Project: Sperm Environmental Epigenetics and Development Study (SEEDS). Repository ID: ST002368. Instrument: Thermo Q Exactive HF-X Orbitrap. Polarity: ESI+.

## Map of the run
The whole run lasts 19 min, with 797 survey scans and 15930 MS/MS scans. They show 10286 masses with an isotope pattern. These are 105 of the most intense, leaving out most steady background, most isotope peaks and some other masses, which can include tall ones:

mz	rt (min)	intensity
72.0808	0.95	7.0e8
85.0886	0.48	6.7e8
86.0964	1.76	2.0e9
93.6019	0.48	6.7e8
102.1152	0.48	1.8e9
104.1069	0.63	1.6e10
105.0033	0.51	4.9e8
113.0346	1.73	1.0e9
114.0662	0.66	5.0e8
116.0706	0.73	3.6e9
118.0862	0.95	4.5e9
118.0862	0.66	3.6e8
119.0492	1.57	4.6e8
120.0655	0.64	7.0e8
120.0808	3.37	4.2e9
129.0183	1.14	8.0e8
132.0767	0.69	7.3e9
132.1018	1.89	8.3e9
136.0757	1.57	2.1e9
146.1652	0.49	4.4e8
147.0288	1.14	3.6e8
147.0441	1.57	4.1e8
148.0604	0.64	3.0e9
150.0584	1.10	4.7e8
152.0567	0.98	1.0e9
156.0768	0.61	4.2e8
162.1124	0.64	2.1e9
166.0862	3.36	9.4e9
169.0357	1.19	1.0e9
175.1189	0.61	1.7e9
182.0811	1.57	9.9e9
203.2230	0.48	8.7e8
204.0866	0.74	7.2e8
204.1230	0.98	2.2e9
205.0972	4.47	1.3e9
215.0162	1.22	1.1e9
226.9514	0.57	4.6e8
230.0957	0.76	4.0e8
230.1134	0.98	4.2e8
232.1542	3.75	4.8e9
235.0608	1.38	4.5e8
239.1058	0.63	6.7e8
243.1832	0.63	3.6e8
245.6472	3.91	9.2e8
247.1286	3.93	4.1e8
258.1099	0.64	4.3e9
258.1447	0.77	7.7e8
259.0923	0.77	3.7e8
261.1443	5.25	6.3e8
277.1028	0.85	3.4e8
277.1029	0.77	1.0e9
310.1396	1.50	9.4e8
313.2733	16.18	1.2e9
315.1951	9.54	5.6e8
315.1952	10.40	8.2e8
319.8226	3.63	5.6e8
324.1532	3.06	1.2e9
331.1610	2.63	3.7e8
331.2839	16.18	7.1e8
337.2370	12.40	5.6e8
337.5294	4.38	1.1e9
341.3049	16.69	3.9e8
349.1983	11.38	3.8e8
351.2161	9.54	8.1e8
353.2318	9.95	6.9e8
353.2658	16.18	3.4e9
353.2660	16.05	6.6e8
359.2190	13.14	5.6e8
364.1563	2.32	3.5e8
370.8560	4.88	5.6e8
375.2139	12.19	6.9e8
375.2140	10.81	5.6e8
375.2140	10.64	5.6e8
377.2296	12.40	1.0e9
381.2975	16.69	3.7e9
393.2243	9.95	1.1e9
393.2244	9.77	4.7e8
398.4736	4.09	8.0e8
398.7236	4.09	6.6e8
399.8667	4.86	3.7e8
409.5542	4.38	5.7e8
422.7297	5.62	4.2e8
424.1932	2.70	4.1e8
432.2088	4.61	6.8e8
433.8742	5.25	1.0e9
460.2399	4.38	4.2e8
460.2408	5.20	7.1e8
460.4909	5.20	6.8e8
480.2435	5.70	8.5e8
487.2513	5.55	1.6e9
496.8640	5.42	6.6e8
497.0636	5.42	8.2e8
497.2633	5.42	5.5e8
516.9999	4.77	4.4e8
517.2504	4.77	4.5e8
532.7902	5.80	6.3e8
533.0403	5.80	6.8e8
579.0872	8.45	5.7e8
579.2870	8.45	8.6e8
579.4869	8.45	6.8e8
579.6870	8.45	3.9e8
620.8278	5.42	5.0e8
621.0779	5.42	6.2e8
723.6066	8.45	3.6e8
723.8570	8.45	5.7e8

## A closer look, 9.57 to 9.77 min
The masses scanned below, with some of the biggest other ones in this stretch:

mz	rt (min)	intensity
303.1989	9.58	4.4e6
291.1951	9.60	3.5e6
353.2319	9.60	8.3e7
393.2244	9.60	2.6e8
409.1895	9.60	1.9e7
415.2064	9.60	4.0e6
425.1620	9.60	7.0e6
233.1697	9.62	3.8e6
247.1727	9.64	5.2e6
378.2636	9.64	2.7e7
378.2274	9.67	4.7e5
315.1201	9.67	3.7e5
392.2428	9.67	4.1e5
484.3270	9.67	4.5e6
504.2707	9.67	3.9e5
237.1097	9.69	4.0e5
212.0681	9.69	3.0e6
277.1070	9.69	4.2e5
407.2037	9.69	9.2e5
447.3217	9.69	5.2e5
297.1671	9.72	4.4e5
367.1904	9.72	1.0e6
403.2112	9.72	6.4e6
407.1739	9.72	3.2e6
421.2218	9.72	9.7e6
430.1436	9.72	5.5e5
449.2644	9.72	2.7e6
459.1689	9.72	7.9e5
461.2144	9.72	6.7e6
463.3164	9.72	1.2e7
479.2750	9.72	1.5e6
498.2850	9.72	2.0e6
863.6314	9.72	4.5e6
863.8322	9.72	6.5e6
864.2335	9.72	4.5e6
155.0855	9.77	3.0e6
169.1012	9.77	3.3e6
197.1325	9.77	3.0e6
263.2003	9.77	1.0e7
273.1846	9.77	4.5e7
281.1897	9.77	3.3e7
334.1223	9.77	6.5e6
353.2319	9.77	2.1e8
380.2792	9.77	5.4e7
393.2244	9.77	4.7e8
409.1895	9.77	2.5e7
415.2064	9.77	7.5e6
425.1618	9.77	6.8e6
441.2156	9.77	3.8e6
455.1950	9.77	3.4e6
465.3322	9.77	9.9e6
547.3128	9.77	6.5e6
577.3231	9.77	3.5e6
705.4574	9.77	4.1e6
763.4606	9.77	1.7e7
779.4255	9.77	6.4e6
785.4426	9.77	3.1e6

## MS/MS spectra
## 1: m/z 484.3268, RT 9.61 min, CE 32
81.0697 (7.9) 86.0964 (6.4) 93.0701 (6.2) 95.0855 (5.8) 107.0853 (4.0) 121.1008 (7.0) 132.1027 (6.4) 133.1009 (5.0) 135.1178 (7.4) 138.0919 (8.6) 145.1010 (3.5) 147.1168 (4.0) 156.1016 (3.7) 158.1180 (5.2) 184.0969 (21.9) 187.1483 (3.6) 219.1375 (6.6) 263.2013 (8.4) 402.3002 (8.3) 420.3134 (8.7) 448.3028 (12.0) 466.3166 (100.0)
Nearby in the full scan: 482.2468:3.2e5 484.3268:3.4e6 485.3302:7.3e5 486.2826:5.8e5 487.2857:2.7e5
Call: Ion C26H46NO7+, likely [M+H]+ of C26H45NO7; structure open. Confidence 0.95.
Assigned peaks:
  81.0697 = C6H9+
  86.0964 = C5H12N+
  93.0701 = C7H9+
  95.0855 = C7H11+
  107.0853 = C8H11+
  121.1008 = C9H13+
  132.1027 = C6H14NO2+
  133.1009 = C10H13+
  135.1178 = C10H15+
  138.0919 = C8H12NO+
  158.1180 = C8H16NO2+
  184.0969 = C9H14NO3+
  219.1375 = C14H19O2+
  263.2013 = C17H27O2+
  402.3002 = C25H40NO3+
  466.3166 = C26H44NO6+ loss of H2O

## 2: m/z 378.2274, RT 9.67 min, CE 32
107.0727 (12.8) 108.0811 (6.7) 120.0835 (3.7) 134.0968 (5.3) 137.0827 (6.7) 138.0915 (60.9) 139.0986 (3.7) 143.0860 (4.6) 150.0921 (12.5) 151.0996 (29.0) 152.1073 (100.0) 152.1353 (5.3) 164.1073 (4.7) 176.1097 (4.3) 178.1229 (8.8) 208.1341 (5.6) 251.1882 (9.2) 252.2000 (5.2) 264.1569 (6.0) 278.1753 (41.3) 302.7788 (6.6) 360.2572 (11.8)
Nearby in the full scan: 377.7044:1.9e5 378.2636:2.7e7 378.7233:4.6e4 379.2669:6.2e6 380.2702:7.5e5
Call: Tentative composition C21H32NO5+. Confidence 0.81. The spectrum may be mixed.
Assigned peaks:
  107.0727 = C7H9N+•
  108.0811 = C7H10N+
  134.0968 = C9H12N+
  138.0915 = C8H12NO+
  143.0860 = C11H11+
  150.0921 = C9H12NO+
  151.0996 = C9H13NO+•
  152.1073 = C9H14NO+
  164.1073 = C10H14NO+
  178.1229 = C11H16NO+
  208.1341 = C12H18NO2+ loss of C9H14O3
  278.1753 = C16H24NO3+ loss of C5H8O2

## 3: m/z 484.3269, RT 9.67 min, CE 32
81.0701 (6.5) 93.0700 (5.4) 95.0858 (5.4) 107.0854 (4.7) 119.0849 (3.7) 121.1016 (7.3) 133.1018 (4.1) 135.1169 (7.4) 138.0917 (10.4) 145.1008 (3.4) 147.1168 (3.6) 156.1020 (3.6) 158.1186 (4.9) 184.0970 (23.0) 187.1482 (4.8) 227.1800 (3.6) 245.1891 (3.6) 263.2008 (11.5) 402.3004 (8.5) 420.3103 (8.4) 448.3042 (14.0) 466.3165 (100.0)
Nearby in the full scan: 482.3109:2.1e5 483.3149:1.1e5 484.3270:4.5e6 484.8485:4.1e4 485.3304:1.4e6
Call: Ion C26H46NO7+, likely [M+H]+ of C26H45NO7; structure open. Confidence 0.96.
Assigned peaks:
  81.0701 = C6H9+
  93.0700 = C7H9+
  95.0858 = C7H11+
  107.0854 = C8H11+
  121.1016 = C9H13+
  133.1018 = C10H13+
  135.1169 = C10H15+
  138.0917 = C8H12NO+
  158.1186 = C8H16NO2+
  184.0970 = C9H14NO3+
  187.1482 = C14H19+
  263.2008 = C17H27O2+
  402.3004 = C25H40NO3+
  420.3103 = C25H42NO4+ loss of CH2O2 + H2O
  466.3165 = C26H44NO6+ loss of H2O

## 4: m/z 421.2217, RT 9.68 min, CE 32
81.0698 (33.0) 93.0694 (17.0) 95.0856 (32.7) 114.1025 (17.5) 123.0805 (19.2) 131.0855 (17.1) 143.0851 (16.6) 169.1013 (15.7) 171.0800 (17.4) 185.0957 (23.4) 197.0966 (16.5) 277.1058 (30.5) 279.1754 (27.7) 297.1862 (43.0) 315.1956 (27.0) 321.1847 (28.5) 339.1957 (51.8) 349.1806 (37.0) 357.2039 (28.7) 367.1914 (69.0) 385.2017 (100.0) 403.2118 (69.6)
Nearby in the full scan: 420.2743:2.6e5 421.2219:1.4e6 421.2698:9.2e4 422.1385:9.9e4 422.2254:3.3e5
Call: Tentative composition C23H33O7+. Confidence 0.81.
Possible structures for C23H32O7 [M+H]+ (probability):
  Strophadogenin, CC12CCC3C(CCC4(O)CC(O)CCC34C=O)C1(O)CC(O)C2C1=CC(=O)OC1, p=0.04
  CC12CCC3C(CCC4(O)CC(O)CCC34C(=O)O)C1(O)CCC2C1=CC(=O)OC1, p=0.03
  CC12C(O)CC3C(CCC4(O)CC(O)CCC34C=O)C1(O)CCC2C1=CC(=O)OC1, p=0.03
  something else, p=0.90
Assigned peaks:
  81.0698 = C6H9+
  93.0694 = C7H9+
  95.0856 = C7H11+
  123.0805 = C8H11O+
  131.0855 = C10H11+
  143.0851 = C11H11+
  169.1013 = C13H13+
  171.0800 = C12H11O+
  185.0957 = C13H13O+
  197.0966 = C14H13O+
  279.1754 = C20H23O+
  297.1862 = C20H25O2+ loss of C3H8O5
  315.1956 = C20H27O3+ loss of C3H6O4
  321.1847 = C22H25O2+
  339.1957 = C22H27O3+
  349.1806 = C23H25O3+
  367.1914 = C23H27O4+ loss of 3 H2O
  385.2017 = C23H29O5+ loss of 2 H2O
  403.2118 = C23H31O6+ loss of H2O

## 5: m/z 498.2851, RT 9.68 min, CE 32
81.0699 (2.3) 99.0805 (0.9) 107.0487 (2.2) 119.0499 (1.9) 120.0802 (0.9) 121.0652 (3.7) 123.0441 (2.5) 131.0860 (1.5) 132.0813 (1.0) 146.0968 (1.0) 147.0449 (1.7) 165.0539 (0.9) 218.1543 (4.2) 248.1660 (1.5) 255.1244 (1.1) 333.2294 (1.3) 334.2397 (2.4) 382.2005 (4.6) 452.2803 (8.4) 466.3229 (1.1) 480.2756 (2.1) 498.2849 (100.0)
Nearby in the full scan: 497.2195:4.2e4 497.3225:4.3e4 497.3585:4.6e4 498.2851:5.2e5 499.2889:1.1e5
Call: Ion C29H40NO6+, likely [M+H]+ of C29H39NO6; structure open. Confidence 0.75.
Assigned peaks:
  81.0699 = C6H9+
  99.0805 = C6H11O+
  107.0487 = C7H7O+
  119.0499 = C8H7O+
  120.0802 = C8H10N+
  121.0652 = C8H9O+
  123.0441 = C7H7O2+
  131.0860 = C10H11+
  132.0813 = C9H10N+
  146.0968 = C10H12N+
  147.0449 = C9H7O2+
  165.0539 = C9H9O3+
  218.1543 = C14H20NO+
  333.2294 = C20H31NO3+•
  382.2005 = C23H28NO4+ loss of C6H12O2
  452.2803 = C28H38NO4+ loss of CH2O2
  480.2756 = C29H38NO5+ loss of H2O
  498.2849 = precursor

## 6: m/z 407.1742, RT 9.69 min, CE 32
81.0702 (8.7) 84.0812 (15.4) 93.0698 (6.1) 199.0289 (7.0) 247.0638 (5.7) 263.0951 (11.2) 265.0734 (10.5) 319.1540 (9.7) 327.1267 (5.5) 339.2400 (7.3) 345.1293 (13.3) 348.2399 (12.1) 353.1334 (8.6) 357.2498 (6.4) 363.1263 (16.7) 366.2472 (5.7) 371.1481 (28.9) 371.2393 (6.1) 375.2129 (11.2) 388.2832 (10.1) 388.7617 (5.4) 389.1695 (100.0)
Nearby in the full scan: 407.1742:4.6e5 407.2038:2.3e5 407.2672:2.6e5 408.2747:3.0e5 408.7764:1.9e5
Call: Fragments with one fitting formula: 93.0698 C7H9+, 84.0812 C5H10N+, 81.0702 C6H9+. The spectrum may be mixed.

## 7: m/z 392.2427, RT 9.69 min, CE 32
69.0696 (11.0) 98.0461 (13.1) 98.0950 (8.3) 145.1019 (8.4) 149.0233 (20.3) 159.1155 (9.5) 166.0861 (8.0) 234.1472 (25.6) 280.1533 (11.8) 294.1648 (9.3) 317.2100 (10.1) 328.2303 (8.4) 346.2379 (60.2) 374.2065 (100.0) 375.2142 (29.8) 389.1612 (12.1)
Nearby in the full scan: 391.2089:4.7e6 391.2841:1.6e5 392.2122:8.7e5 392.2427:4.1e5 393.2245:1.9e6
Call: Ion formula C22H34NO5+; adduct and structure open. Another ion of the same compound would help confirm this. The spectrum may be mixed.

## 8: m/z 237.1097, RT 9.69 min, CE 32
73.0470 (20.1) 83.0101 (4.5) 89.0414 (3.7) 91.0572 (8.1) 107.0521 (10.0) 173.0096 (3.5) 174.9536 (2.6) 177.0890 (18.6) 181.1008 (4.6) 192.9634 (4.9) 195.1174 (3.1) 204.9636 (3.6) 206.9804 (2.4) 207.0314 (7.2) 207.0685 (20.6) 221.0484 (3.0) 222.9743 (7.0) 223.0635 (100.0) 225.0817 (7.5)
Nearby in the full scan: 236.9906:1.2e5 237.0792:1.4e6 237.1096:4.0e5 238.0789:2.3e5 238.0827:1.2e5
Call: Reads as siloxane background ion. Confidence 0.95. The spectrum may be mixed.

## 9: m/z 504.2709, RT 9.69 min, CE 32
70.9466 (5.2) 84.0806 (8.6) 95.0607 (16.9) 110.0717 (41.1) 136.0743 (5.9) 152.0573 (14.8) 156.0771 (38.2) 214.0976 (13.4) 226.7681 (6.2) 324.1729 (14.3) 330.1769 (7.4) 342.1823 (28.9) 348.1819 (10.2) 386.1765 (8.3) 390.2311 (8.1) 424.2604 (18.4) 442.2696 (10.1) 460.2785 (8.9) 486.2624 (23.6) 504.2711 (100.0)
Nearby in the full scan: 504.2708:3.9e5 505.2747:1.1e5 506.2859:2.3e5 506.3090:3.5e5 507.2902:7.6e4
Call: Tentative composition C26H38N3O7+. Confidence 0.79.
Assigned peaks:
  84.0806 = C5H10N+
  95.0607 = C5H7N2+
  110.0717 = C5H8N3+
  152.0573 = C7H8N2O2+•
  156.0771 = C6H10N3O2+
  214.0976 = C12H12N3O+
  324.1729 = C21H24O3+•
  342.1823 = C19H24N3O3+ loss of C7H14O4
  348.1819 = C19H26NO5+ loss of C7H12N2O2
  386.1765 = C25H24NO3+
  390.2311 = C25H30N2O2+•
  424.2604 = C25H34N3O3+ loss of CH4O4
  442.2696 = C25H36N3O4+ loss of CH2O3
  504.2711 = precursor

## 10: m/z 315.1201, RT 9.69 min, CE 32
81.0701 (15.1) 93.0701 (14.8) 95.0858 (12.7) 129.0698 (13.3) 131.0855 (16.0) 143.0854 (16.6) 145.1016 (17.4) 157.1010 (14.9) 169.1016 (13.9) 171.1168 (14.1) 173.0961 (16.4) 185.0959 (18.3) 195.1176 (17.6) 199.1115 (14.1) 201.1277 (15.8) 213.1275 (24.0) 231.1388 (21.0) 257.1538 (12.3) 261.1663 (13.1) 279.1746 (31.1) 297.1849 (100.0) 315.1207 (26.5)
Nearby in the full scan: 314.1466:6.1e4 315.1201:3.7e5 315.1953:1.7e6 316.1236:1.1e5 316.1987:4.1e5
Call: Ion formula C16H20NaO5+; adduct and structure open. Another ion of the same compound would help confirm this. Confidence 0.92. The spectrum may be mixed.
Assigned peaks:
  81.0701 = C6H9+
  93.0701 = C7H9+
  95.0858 = C7H11+
  129.0698 = C10H9+ loss of C6H11NaO5
  131.0855 = C10H11+ loss of C6H9NaO5
  143.0854 = C11H11+ loss of C5H9NaO5
  145.1016 = C11H13+ loss of C5H7NaO5
  157.1010 = C12H13+ loss of C4H7NaO5
  169.1016 = C13H13+ loss of C3H7NaO5
  171.1168 = C13H15+ loss of C3H5NaO5
  173.0961 = C12H13O+ loss of C4H7NaO4
  185.0959 = C13H13O+ loss of C3H7NaO4
  195.1176 = C15H15+
  199.1115 = C14H15O+ loss of C2H5NaO4
  201.1277 = C14H17O+ loss of C2H3NaO4
  213.1275 = C15H17O+ loss of CH3NaO4
  231.1388 = C15H19O2+ loss of CHNaO3
  315.1207 = precursor

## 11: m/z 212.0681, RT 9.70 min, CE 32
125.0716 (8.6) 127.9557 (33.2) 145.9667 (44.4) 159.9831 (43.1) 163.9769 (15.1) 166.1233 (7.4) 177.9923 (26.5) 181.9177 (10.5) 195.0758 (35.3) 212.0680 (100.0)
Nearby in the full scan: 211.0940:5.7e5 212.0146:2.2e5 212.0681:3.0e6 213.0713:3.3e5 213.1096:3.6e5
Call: Fragments with one fitting formula: 125.0716 C6H9N2O+.

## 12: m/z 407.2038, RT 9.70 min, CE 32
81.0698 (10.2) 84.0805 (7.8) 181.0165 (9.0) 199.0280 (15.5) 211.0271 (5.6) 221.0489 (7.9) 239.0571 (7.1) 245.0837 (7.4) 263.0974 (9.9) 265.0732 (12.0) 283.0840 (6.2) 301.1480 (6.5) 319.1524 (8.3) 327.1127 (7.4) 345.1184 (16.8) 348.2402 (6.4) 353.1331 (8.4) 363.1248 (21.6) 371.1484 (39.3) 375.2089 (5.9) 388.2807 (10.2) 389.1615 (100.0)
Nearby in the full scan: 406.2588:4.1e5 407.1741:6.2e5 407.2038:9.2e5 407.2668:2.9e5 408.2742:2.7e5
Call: Tentative composition C20H32NaO7+. Another ion of the same compound would help confirm this. The spectrum may be mixed.

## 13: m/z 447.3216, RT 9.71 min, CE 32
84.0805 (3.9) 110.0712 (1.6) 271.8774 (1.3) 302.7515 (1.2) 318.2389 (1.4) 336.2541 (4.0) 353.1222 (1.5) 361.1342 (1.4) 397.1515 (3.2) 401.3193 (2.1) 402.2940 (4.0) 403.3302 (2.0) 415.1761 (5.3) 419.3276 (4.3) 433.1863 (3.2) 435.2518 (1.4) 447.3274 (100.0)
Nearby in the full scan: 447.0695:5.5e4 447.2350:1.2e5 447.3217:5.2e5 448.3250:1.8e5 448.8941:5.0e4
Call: Losses from the precursor: CO to 419.3276. Fragments with one fitting formula: 110.0712 C5H8N3+, 84.0805 C5H10N+.

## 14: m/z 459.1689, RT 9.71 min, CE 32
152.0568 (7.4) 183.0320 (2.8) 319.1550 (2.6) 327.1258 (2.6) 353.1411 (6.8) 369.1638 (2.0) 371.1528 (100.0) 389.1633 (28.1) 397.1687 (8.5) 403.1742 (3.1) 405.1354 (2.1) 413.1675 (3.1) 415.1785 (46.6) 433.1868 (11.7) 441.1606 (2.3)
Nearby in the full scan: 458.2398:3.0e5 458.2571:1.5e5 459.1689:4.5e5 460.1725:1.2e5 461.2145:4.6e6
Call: Losses from the precursor: CO2 to 415.1785. Formula candidates: C21H31O9S+ 0.16.

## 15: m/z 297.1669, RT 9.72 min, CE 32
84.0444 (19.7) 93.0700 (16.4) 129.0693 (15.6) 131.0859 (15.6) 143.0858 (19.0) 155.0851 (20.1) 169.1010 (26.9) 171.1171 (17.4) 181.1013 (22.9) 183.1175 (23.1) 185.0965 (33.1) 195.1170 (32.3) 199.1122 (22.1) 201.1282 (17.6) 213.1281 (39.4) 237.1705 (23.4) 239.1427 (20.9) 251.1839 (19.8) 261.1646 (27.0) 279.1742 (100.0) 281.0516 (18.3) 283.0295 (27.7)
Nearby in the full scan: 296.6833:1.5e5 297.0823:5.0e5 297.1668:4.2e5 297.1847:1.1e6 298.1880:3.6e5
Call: Tentative composition C20H23O2+. What was isolated is the M+2 isotope of that ion. Confidence 0.53. The spectrum may be mixed.

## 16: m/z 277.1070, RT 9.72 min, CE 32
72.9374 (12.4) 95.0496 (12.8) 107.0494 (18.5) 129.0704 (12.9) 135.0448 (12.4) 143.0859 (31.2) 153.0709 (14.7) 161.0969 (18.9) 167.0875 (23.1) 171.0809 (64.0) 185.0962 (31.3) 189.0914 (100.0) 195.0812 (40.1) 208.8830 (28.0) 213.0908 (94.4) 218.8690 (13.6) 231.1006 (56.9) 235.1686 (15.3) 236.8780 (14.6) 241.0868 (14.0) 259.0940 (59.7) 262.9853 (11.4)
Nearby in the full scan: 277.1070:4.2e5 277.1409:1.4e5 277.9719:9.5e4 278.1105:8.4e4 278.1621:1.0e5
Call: Losses from the precursor: 2 H2O to 241.0868, CH2O2 to 231.1006, CH2O2 + H2O to 213.0908. Formula candidates: C15H17O5+ 0.95. Top candidate: [M+H]+ of C15H16O5. Under C15H17O5+: fragment formulas: 241.0868 C15H13O3+, 213.0908 C14H13O2+, 195.0812 C14H11O+, 189.0914 C12H13O2+, 185.0962 C13H13O+, 171.0809 C12H11O+, 161.0969 C11H13O+, 153.0709 C12H9+, 143.0859 C11H11+, 135.0448 C8H7O2+, 129.0704 C10H9+, 107.0494 C7H7O+, 95.0496 C6H7O+. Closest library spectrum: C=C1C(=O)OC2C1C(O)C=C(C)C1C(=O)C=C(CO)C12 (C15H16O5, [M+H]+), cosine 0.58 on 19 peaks; too weak to name it.

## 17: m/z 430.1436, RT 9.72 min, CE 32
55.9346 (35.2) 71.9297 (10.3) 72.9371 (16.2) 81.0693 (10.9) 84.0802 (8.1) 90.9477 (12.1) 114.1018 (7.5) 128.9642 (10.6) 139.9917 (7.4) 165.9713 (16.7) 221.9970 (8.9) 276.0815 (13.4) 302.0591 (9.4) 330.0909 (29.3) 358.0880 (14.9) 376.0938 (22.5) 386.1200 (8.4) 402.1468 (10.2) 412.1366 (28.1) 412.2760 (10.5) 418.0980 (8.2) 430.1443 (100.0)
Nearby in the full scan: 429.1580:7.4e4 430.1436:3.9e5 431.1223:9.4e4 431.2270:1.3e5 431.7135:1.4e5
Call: Probably not a sample metabolite as such: iron adduct ion, FeC14H34N2O7S+. Confidence 0.55.

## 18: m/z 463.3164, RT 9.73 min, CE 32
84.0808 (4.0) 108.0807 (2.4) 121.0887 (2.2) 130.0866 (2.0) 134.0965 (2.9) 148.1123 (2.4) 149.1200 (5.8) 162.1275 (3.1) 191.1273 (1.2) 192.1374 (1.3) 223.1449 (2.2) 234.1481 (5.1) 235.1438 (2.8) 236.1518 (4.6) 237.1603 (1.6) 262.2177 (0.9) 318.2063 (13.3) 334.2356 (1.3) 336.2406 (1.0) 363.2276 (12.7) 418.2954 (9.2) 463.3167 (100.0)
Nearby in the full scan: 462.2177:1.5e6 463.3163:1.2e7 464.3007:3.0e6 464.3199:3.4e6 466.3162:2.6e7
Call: Tentative composition C26H43N2O5+. Confidence 0.63.
Assigned peaks:
  84.0808 = C5H10N+
  108.0807 = C7H10N+
  121.0887 = C8H11N+•
  130.0866 = C6H12NO2+
  134.0965 = C9H12N+
  148.1123 = C10H14N+
  149.1200 = C10H15N+•
  162.1275 = C11H16N+
  191.1273 = C9H19O4+
  223.1449 = C12H19N2O2+
  234.1481 = C14H20NO2+
  235.1438 = C13H19N2O2+
  236.1518 = C13H20N2O2+•
  237.1603 = C13H21N2O2+
  262.2177 = C17H28NO+
  318.2063 = C19H28NO3+ loss of C7H15NO2
  363.2276 = C20H31N2O4+ loss of C6H12O
  418.2954 = C25H40NO4+ loss of CH3NO
  463.3167 = precursor

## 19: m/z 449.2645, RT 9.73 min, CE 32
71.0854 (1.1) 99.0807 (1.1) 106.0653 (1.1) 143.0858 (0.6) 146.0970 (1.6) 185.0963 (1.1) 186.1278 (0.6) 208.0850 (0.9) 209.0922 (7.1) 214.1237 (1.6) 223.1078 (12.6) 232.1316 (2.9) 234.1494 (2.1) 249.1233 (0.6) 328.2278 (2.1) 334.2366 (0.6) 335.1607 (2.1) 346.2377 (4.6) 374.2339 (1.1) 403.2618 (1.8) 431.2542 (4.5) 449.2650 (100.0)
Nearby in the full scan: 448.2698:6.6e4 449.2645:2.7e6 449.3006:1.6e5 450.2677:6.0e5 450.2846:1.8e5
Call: Tentative composition C24H37N2O6+. Confidence 0.83.
Assigned peaks:
  71.0854 = C5H11+
  99.0807 = C6H11O+
  106.0653 = C7H8N+
  143.0858 = C11H11+
  146.0970 = C10H12N+
  185.0963 = C13H13O+
  186.1278 = C13H16N+
  209.0922 = C10H13N2O3+
  214.1237 = C14H16NO+
  223.1078 = C11H15N2O3+
  234.1494 = C14H20NO2+
  249.1233 = C13H17N2O3+
  328.2278 = C21H30NO2+ loss of C3H7NO4
  335.1607 = C17H23N2O5+ loss of C7H14O
  346.2377 = C21H32NO3+ loss of C3H5NO3
  374.2339 = C22H32NO4+ loss of C2H5NO2
  431.2542 = C24H35N2O5+ loss of H2O
  449.2650 = precursor

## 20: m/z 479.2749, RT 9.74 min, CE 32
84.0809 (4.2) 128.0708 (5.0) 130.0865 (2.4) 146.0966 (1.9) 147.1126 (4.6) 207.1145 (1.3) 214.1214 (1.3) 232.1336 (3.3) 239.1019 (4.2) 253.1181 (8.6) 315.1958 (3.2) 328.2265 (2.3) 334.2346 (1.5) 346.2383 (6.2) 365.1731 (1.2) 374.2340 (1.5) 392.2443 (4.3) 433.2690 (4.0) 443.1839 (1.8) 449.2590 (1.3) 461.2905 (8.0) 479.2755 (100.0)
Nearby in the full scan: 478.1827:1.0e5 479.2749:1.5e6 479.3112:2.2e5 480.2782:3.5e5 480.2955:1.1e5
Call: Losses from the precursor: CH2O2 to 433.2690. Fragments with one fitting formula: 147.1126 C6H15N2O2+, 146.0966 C10H12N+, 130.0865 C6H12NO2+, 128.0708 C6H10NO2+, 84.0809 C5H10N+.

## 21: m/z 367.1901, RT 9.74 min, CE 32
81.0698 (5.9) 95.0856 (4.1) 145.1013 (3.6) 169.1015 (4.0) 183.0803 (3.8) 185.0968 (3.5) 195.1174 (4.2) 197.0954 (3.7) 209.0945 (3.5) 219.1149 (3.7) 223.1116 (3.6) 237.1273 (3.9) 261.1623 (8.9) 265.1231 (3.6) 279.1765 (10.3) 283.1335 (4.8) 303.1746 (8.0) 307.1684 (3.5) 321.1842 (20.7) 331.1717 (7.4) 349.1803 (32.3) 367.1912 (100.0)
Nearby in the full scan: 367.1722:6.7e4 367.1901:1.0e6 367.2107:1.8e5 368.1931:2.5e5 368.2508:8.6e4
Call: Comes out with scan 4, which has this ion among its fragments, so it may be a piece broken off in the ion source. Without that clue: Ion formula C23H27O4+; adduct and structure open. Confidence 0.98.
Assigned peaks:
  81.0698 = C6H9+
  95.0856 = C7H11+
  145.1013 = C11H13+
  169.1015 = C13H13+ loss of C10H14O4
  183.0803 = C13H11O+ loss of C10H16O3
  185.0968 = C13H13O+ loss of C10H14O3
  195.1174 = C15H15+ loss of C8H12O4
  197.0954 = C14H13O+ loss of C9H14O3
  223.1116 = C16H15O+ loss of C7H12O3
  237.1273 = C17H17O+ loss of C6H10O3
  265.1231 = C18H17O2+ loss of C5H10O2
  283.1335 = C18H19O3+ loss of C5H8O
  303.1746 = C22H23O+ loss of CH2O2 + H2O
  307.1684 = C21H23O2+ loss of C2H4O2
  321.1842 = C22H25O2+ loss of CH2O2
  349.1803 = C23H25O3+ loss of H2O
  367.1912 = precursor

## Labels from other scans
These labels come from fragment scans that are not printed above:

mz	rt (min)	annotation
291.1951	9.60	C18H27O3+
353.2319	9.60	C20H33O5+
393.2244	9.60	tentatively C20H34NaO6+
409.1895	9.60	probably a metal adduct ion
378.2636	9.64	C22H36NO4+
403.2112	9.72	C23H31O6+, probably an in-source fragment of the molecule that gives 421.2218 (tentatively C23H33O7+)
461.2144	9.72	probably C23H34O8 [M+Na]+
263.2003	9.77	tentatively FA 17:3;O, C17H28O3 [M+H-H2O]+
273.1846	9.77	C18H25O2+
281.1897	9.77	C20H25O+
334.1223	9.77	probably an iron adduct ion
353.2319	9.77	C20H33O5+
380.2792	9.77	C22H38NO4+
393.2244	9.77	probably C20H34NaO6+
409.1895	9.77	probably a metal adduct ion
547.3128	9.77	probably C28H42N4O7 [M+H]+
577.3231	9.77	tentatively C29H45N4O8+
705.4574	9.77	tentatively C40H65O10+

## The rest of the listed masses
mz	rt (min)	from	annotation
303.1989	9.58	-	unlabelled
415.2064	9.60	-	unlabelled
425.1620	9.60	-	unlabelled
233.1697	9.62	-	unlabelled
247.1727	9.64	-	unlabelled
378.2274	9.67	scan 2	tentatively C21H32NO5+ (the spectrum may be mixed)
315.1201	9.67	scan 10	probably C16H20NaO5+ (the spectrum may be mixed)
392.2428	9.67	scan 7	probably C22H34NO5+ (the spectrum may be mixed)
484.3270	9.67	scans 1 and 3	probably C26H45NO7 [M+H]+
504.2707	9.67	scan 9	tentatively C26H38N3O7+
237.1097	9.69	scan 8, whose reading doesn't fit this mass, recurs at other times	unlabelled (perhaps background, or a peak's tail)
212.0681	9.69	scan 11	unlabelled
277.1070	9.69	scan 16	unlabelled
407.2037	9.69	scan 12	tentatively C20H32NaO7+ (the spectrum may be mixed)
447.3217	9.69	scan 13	unlabelled
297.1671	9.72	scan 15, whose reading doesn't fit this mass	unlabelled
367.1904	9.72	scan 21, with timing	C23H27O4+, probably an in-source fragment of the molecule that gives 421.2218 (tentatively C23H33O7+)
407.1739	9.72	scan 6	unlabelled
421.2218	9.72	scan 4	tentatively C23H33O7+
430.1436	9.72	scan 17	probably an iron adduct ion
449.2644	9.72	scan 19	tentatively C24H37N2O6+
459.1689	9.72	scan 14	unlabelled
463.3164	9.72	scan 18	tentatively C26H43N2O5+
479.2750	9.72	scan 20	unlabelled
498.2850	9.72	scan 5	probably C29H39NO6 [M+H]+
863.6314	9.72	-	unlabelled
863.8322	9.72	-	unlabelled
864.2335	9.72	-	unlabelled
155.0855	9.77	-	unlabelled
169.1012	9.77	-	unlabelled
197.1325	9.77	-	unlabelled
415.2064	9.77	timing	probably [M+2Na-H]+ of the molecule that gives 393.2244 (C20H34O6)
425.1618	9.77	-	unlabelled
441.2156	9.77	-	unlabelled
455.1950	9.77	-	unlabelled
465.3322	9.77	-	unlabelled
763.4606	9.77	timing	probably [2M+Na]+ of the molecule that gives 393.2244 (C20H34O6)
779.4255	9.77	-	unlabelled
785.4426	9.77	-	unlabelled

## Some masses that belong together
- At 9.77 min, 3 masses probably come from one molecule, C20H34O6: 393.2244 [M+Na]+, 415.2064 [M+2Na-H]+ and 763.4606 [2M+Na]+.